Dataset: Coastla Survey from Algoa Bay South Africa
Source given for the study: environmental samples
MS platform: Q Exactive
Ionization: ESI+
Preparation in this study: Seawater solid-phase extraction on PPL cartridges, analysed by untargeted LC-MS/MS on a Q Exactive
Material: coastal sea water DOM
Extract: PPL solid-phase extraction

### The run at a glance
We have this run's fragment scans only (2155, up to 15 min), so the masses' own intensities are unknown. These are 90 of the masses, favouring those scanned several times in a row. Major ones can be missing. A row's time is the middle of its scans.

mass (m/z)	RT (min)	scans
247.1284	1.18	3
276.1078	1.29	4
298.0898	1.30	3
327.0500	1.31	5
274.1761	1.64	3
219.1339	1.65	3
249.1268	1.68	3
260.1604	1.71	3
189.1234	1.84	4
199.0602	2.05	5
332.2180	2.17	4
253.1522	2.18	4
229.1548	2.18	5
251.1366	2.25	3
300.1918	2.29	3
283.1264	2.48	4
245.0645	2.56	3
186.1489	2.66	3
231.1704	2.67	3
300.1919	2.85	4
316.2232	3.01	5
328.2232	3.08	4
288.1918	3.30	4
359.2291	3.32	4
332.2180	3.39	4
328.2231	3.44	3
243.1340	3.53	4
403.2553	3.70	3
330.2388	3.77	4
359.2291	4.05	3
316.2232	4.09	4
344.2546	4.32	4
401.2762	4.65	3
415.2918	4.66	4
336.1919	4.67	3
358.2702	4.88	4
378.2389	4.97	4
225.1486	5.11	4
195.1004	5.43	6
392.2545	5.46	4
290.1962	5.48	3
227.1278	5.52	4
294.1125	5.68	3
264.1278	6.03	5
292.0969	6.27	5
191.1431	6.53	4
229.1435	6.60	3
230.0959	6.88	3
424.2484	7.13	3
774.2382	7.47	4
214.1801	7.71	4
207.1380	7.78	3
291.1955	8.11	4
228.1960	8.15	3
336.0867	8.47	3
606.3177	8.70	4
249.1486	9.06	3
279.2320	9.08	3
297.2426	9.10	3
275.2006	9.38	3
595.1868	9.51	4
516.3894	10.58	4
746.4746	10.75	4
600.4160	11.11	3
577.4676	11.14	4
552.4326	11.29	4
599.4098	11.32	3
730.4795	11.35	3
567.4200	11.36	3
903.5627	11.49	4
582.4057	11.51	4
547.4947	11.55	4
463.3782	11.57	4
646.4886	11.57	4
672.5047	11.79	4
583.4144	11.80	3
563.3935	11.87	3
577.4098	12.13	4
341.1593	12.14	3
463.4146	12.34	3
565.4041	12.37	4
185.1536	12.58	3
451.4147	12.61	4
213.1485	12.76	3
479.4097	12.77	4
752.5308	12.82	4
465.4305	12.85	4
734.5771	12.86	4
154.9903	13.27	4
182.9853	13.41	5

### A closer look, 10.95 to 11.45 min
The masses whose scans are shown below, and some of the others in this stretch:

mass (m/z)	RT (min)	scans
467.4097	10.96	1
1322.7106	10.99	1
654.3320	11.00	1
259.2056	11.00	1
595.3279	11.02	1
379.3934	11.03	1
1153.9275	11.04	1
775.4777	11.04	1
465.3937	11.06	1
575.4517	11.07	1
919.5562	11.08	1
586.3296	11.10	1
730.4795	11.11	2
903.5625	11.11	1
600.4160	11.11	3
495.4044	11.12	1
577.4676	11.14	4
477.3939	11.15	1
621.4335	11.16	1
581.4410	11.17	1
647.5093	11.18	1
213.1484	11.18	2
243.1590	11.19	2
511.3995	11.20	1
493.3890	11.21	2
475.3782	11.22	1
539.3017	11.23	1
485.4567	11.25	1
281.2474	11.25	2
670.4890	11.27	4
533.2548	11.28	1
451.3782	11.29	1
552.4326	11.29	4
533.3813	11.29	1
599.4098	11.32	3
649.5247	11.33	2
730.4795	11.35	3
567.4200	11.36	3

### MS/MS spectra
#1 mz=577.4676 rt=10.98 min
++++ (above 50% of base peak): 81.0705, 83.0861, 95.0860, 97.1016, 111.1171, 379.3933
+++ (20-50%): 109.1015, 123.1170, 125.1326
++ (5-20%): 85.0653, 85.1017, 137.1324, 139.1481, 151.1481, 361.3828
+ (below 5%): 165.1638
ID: Assigned product ions: 97.1016 C7H13+, 95.0860 C7H11+, 83.0861 C6H11+, 81.0705 C6H9+. Likely CC(O)CCCCCCCCCCCCCCCCCCCCCC(O)CCOC1OC(CO)C(O)C(O)C1O or a close isomer (C32H64O8, [M+H]+). (p = 0.77)

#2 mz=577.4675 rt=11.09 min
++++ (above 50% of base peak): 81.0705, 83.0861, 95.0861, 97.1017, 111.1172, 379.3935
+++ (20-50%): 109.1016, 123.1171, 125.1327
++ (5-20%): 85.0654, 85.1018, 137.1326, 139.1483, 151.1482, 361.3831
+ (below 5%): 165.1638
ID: Assigned ions: 97.1017 C7H13+, 95.0861 C7H11+, 83.0861 C6H11+. Likely CC(O)CCCCCCCCCCCCCCCCCCCCCC(O)CCOC1OC(CO)C(O)C(O)C1O or a close isomer (C32H64O8, [M+H]+). (p = 0.77)

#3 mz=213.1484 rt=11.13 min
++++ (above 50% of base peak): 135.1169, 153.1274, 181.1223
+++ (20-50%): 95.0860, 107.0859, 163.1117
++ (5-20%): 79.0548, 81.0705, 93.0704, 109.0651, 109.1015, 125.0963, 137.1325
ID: Peaks explained: 153.1274 C10H17O+, 135.1169 C10H15+. The ion is C12H21O3+. (p = 1.00)

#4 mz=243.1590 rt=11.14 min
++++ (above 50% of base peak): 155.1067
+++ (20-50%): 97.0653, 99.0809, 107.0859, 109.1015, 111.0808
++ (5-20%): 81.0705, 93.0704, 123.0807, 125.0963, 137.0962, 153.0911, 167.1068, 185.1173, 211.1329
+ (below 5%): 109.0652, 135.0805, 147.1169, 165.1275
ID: Neutral losses: CH4O to 211.1329. Assigned product ions: 155.1067 C9H15O2+, 107.0859 C8H11+, 99.0809 C6H11O+, 97.0653 C6H9O+. C13H23O4+; most likely C13H22O4 as [M+H]+. No structure assigned. (p = 0.85).
Candidates for C13H22O4 [M+H]+, with the chance of each: COC(=O)C(C)C1CCC(C)C(C(C)C=O)O1, p=0.19; none of these, p=0.81

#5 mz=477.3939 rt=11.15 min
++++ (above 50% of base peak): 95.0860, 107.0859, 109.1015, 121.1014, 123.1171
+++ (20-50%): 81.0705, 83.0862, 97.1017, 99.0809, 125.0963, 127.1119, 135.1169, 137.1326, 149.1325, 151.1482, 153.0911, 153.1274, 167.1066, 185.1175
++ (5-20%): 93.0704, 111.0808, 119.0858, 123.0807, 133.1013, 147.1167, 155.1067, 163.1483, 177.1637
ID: Fragments: 135.1169 C10H15+, 123.1171 C9H15+, 121.1014 C9H13+, 109.1015 C8H13+, 107.0859 C8H11+, 95.0860 C7H11+. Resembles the [M+H]+ spectrum of Uvaol (CC1CCC2(CO)CCC3(C)C(=CCC4C5(C)CCC(O)C(C)(C)C5CCC43C)C2C1C, m/z 443.3884); the precursor differs by +H2O2. That gives C30H52O4 ([M+H]+). The scaffold is a hypothesis.

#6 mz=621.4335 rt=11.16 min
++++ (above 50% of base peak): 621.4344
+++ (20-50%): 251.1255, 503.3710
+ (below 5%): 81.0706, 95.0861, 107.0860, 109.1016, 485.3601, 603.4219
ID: Elutes with scan 1, and the two masses fit one molecule, C32H64O8, as [M+H]+ there and [M+2Na-H]+ here. Going by this scan only: Formula candidates: C34H62NaO8+ 0.68. The first would be C34H62O8 as [M+Na]+. Assuming C34H62NaO8+: fragments: 503.3710 C29H52NaO5+, 485.3601 C29H50NaO4+, 251.1255 C12H20NaO4+.

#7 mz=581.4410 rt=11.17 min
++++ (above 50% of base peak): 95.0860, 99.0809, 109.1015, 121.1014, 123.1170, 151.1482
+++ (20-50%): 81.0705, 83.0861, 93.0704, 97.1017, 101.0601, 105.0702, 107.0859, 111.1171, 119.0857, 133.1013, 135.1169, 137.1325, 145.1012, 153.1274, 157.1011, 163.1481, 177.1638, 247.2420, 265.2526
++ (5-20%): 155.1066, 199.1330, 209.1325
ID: Peaks explained: 109.1015 C8H13+, 99.0809 C6H11O+, 95.0860 C7H11+. Level 4: C34H60O7 | [M+H]+.

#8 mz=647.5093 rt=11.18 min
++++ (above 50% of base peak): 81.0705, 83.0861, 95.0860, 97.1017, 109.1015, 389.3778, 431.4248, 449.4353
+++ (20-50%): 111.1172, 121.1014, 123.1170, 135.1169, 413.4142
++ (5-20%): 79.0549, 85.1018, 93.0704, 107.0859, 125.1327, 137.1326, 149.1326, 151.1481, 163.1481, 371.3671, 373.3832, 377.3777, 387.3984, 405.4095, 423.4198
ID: Fragments: 449.4353 C30H57O2+, 109.1015 C8H13+, 95.0860 C7H11+, 81.0705 C6H9+. C36H71O9+; most likely C36H70O9 as [M+H]+. No structure assigned. (p = 0.94).
Candidates for C36H70O9 [M+H]+, with the chance of each: CC(O)CC(O)CCCCCCCCCCCCCCCCCCCCCCCC(=O)CCOC1OC(CO)C(O)C(O)C1O, p=0.11; none of these, p=0.89

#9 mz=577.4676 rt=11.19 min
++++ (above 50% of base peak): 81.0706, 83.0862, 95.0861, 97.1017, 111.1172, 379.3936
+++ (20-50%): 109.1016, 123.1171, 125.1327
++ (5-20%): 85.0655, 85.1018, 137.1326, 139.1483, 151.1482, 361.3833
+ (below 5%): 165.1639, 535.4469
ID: Fragment formulas: 97.1017 C7H13+, 95.0861 C7H11+, 83.0862 C6H11+, 81.0706 C6H9+. Likely CC(O)CCCCCCCCCCCCCCCCCCCCCC(O)CCOC1OC(CO)C(O)C(O)C1O or a close isomer (C32H64O8, [M+H]+). (p = 0.77)

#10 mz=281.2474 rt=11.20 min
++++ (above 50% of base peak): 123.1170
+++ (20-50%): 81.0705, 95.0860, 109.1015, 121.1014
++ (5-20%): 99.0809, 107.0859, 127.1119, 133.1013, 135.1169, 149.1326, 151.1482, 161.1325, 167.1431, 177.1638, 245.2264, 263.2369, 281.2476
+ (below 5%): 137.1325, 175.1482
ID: Peaks explained: 123.1170 C9H15+, 121.1014 C9H13+, 109.1015 C8H13+, 95.0860 C7H11+. The ion is C18H33O2+. (p = 1.00)

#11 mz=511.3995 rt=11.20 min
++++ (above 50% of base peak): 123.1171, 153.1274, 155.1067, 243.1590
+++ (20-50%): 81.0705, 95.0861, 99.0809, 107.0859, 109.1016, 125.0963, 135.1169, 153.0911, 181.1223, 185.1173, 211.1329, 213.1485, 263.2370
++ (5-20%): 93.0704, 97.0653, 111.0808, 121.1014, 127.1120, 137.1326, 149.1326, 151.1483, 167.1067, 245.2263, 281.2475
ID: Peaks explained: 243.1590 C13H23O4+, 185.1173 C10H17O3+, 155.1067 C9H15O2+, 153.1274 C10H17O+, 123.1171 C9H15+, 107.0859 C8H11+. C30H55O6+; most likely C30H54O6 as [M+H]+. No structure assigned. (p = 0.72)

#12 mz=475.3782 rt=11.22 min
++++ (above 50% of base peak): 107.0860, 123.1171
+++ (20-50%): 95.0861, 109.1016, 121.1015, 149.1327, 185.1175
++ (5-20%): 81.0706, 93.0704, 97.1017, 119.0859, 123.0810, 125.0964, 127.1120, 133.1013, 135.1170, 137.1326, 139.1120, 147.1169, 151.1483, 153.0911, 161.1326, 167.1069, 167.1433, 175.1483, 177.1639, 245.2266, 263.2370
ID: Elutes with scan 11, and the two masses fit one molecule, C30H54O6, as [M+H]+ there and [M+H-2H2O]+ here. The ion is then C30H51O4+.

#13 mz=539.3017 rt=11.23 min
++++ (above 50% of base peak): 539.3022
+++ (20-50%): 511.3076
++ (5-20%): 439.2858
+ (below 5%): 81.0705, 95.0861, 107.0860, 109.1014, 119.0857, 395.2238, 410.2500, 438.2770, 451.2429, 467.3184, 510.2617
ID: Neutral losses: CO to 511.3076. Fragments with one fitting formula: 95.0861 C7H11+. Formula candidates: C32H43O7+ 0.24.

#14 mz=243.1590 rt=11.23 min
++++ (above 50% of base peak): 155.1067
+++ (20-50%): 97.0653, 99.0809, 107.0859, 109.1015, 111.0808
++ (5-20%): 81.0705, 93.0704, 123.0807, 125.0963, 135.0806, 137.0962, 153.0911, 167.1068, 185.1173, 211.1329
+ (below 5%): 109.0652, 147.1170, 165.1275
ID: Neutral losses: CH4O to 211.1329. Assigned ions: 155.1067 C9H15O2+, 107.0859 C8H11+, 99.0809 C6H11O+, 97.0653 C6H9O+. C13H23O4+; most likely C13H22O4 as [M+H]+. No structure assigned. (p = 0.85).
Candidates for C13H22O4 [M+H]+, with the chance of each: COC(=O)C(C)C1CCC(C)C(C(C)C=O)O1, p=0.19; none of these, p=0.81

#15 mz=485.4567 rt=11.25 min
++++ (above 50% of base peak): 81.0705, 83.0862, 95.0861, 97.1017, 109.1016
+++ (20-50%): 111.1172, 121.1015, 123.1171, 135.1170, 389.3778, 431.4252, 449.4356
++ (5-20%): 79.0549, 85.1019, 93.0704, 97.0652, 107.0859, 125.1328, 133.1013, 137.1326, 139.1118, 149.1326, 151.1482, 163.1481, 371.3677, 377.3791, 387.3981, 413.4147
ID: Fragments: 95.0861 C7H11+, 81.0705 C6H9+. C30H61O4+; most likely C30H60O4 as [M+H]+. No structure assigned. (p = 0.92).
Candidates for C30H60O4 [M+H]+, with the chance of each: 2-[1,2,2-tris(2-hydroxyethyl)cyclodocosyl]ethanol, OCCC1(CCO)CCCCCCCCCCCCCCCCCCCCC1(CCO)CCO, p=0.20; CC(O)CC(O)CCCCCCCCCCCCCCCCCCCCCCCCCC(=O)O (in silico), p=0.04; none of these, p=0.76

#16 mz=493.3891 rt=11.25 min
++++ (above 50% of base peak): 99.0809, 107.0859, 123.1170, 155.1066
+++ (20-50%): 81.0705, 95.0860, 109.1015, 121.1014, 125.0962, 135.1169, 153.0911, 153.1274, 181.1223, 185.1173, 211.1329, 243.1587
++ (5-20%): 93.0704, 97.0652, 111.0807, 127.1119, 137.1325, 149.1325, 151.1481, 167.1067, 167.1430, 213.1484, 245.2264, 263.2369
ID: Appears at about the same time as scan 11, and the two masses fit one molecule, C30H54O6, as [M+H]+ there and [M+H-H2O]+ here. The ion is then C30H53O5+.

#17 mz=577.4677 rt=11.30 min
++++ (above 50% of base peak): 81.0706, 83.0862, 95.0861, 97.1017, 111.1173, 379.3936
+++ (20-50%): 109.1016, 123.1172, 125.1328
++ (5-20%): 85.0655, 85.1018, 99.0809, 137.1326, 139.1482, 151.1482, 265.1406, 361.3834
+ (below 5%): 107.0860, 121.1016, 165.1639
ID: Likely CC(O)CCCCCCCCCCCCCCCCCCCCCC(O)CCOC1OC(CO)C(O)C(O)C1O or a close isomer (C32H64O8, [M+H]+). (p = 0.77)

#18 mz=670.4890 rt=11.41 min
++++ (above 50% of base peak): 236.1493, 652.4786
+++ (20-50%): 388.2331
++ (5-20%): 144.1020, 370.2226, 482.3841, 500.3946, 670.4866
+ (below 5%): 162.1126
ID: Assigned ions: 652.4786 C37H66NO8+, 500.3946 C28H54NO6+, 388.2331 C19H34NO7+, 370.2226 C19H32NO6+, 236.1493 C10H22NO5+, 144.1020 C7H14NO2+. Ion formula probably C37H68NO9+. (p = 0.66)

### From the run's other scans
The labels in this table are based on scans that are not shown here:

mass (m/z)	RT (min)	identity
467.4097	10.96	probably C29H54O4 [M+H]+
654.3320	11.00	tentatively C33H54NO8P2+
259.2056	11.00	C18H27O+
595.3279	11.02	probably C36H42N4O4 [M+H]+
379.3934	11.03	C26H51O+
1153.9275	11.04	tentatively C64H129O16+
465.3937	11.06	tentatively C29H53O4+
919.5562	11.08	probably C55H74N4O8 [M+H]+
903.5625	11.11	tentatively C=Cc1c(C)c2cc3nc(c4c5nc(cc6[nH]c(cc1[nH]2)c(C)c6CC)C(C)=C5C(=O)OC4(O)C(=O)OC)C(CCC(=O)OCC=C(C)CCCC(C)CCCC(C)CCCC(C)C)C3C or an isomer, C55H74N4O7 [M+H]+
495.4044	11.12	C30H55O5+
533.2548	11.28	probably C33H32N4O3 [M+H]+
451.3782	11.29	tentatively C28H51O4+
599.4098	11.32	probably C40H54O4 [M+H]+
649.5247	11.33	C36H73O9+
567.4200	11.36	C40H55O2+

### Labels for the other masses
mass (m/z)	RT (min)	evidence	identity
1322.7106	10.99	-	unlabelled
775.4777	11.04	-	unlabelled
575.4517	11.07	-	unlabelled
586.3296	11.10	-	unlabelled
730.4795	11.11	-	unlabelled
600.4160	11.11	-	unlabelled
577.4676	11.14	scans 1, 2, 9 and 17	likely CC(O)CCCCCCCCCCCCCCCCCCCCCC(O)CCOC1OC(CO)C(O)C(O)C1O or an isomer, C32H64O8 [M+H]+
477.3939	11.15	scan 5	probably C30H52O4 [M+H]+
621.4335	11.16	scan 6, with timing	probably [M+2Na-H]+ of the molecule that gives 577.4676 (C32H64O8)
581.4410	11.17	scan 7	probably C34H60O7 [M+H]+
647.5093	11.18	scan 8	probably C36H70O9 [M+H]+
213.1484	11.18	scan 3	C12H21O3+
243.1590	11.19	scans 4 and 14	probably C13H22O4 [M+H]+
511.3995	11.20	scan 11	probably C30H54O6 [M+H]+
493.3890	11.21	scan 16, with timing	probably [M+H-H2O]+ of the molecule that gives 511.3995 (C30H54O6)
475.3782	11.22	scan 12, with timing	probably [M+H-2H2O]+ of the molecule that gives 511.3995 (C30H54O6)
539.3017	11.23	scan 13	unlabelled
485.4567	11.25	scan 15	probably C30H60O4 [M+H]+
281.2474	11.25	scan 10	C18H33O2+
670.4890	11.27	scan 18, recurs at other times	tentatively C37H68NO9+ (perhaps background, or a peak's tail)
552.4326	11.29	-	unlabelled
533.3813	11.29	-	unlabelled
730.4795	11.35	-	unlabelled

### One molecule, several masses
- At 11.14 min, 2 masses probably come from one molecule, likely CC(O)CCCCCCCCCCCCCCCCCCCCCC(O)CCOC1OC(CO)C(O)C(O)C1O or an isomer (C32H64O8): 577.4676 [M+H]+ and 621.4335 [M+2Na-H]+.
- At 11.20 min, 3 masses probably come from one molecule, C30H54O6: 511.3995 [M+H]+, 493.3890 [M+H-H2O]+ and 475.3782 [M+H-2H2O]+.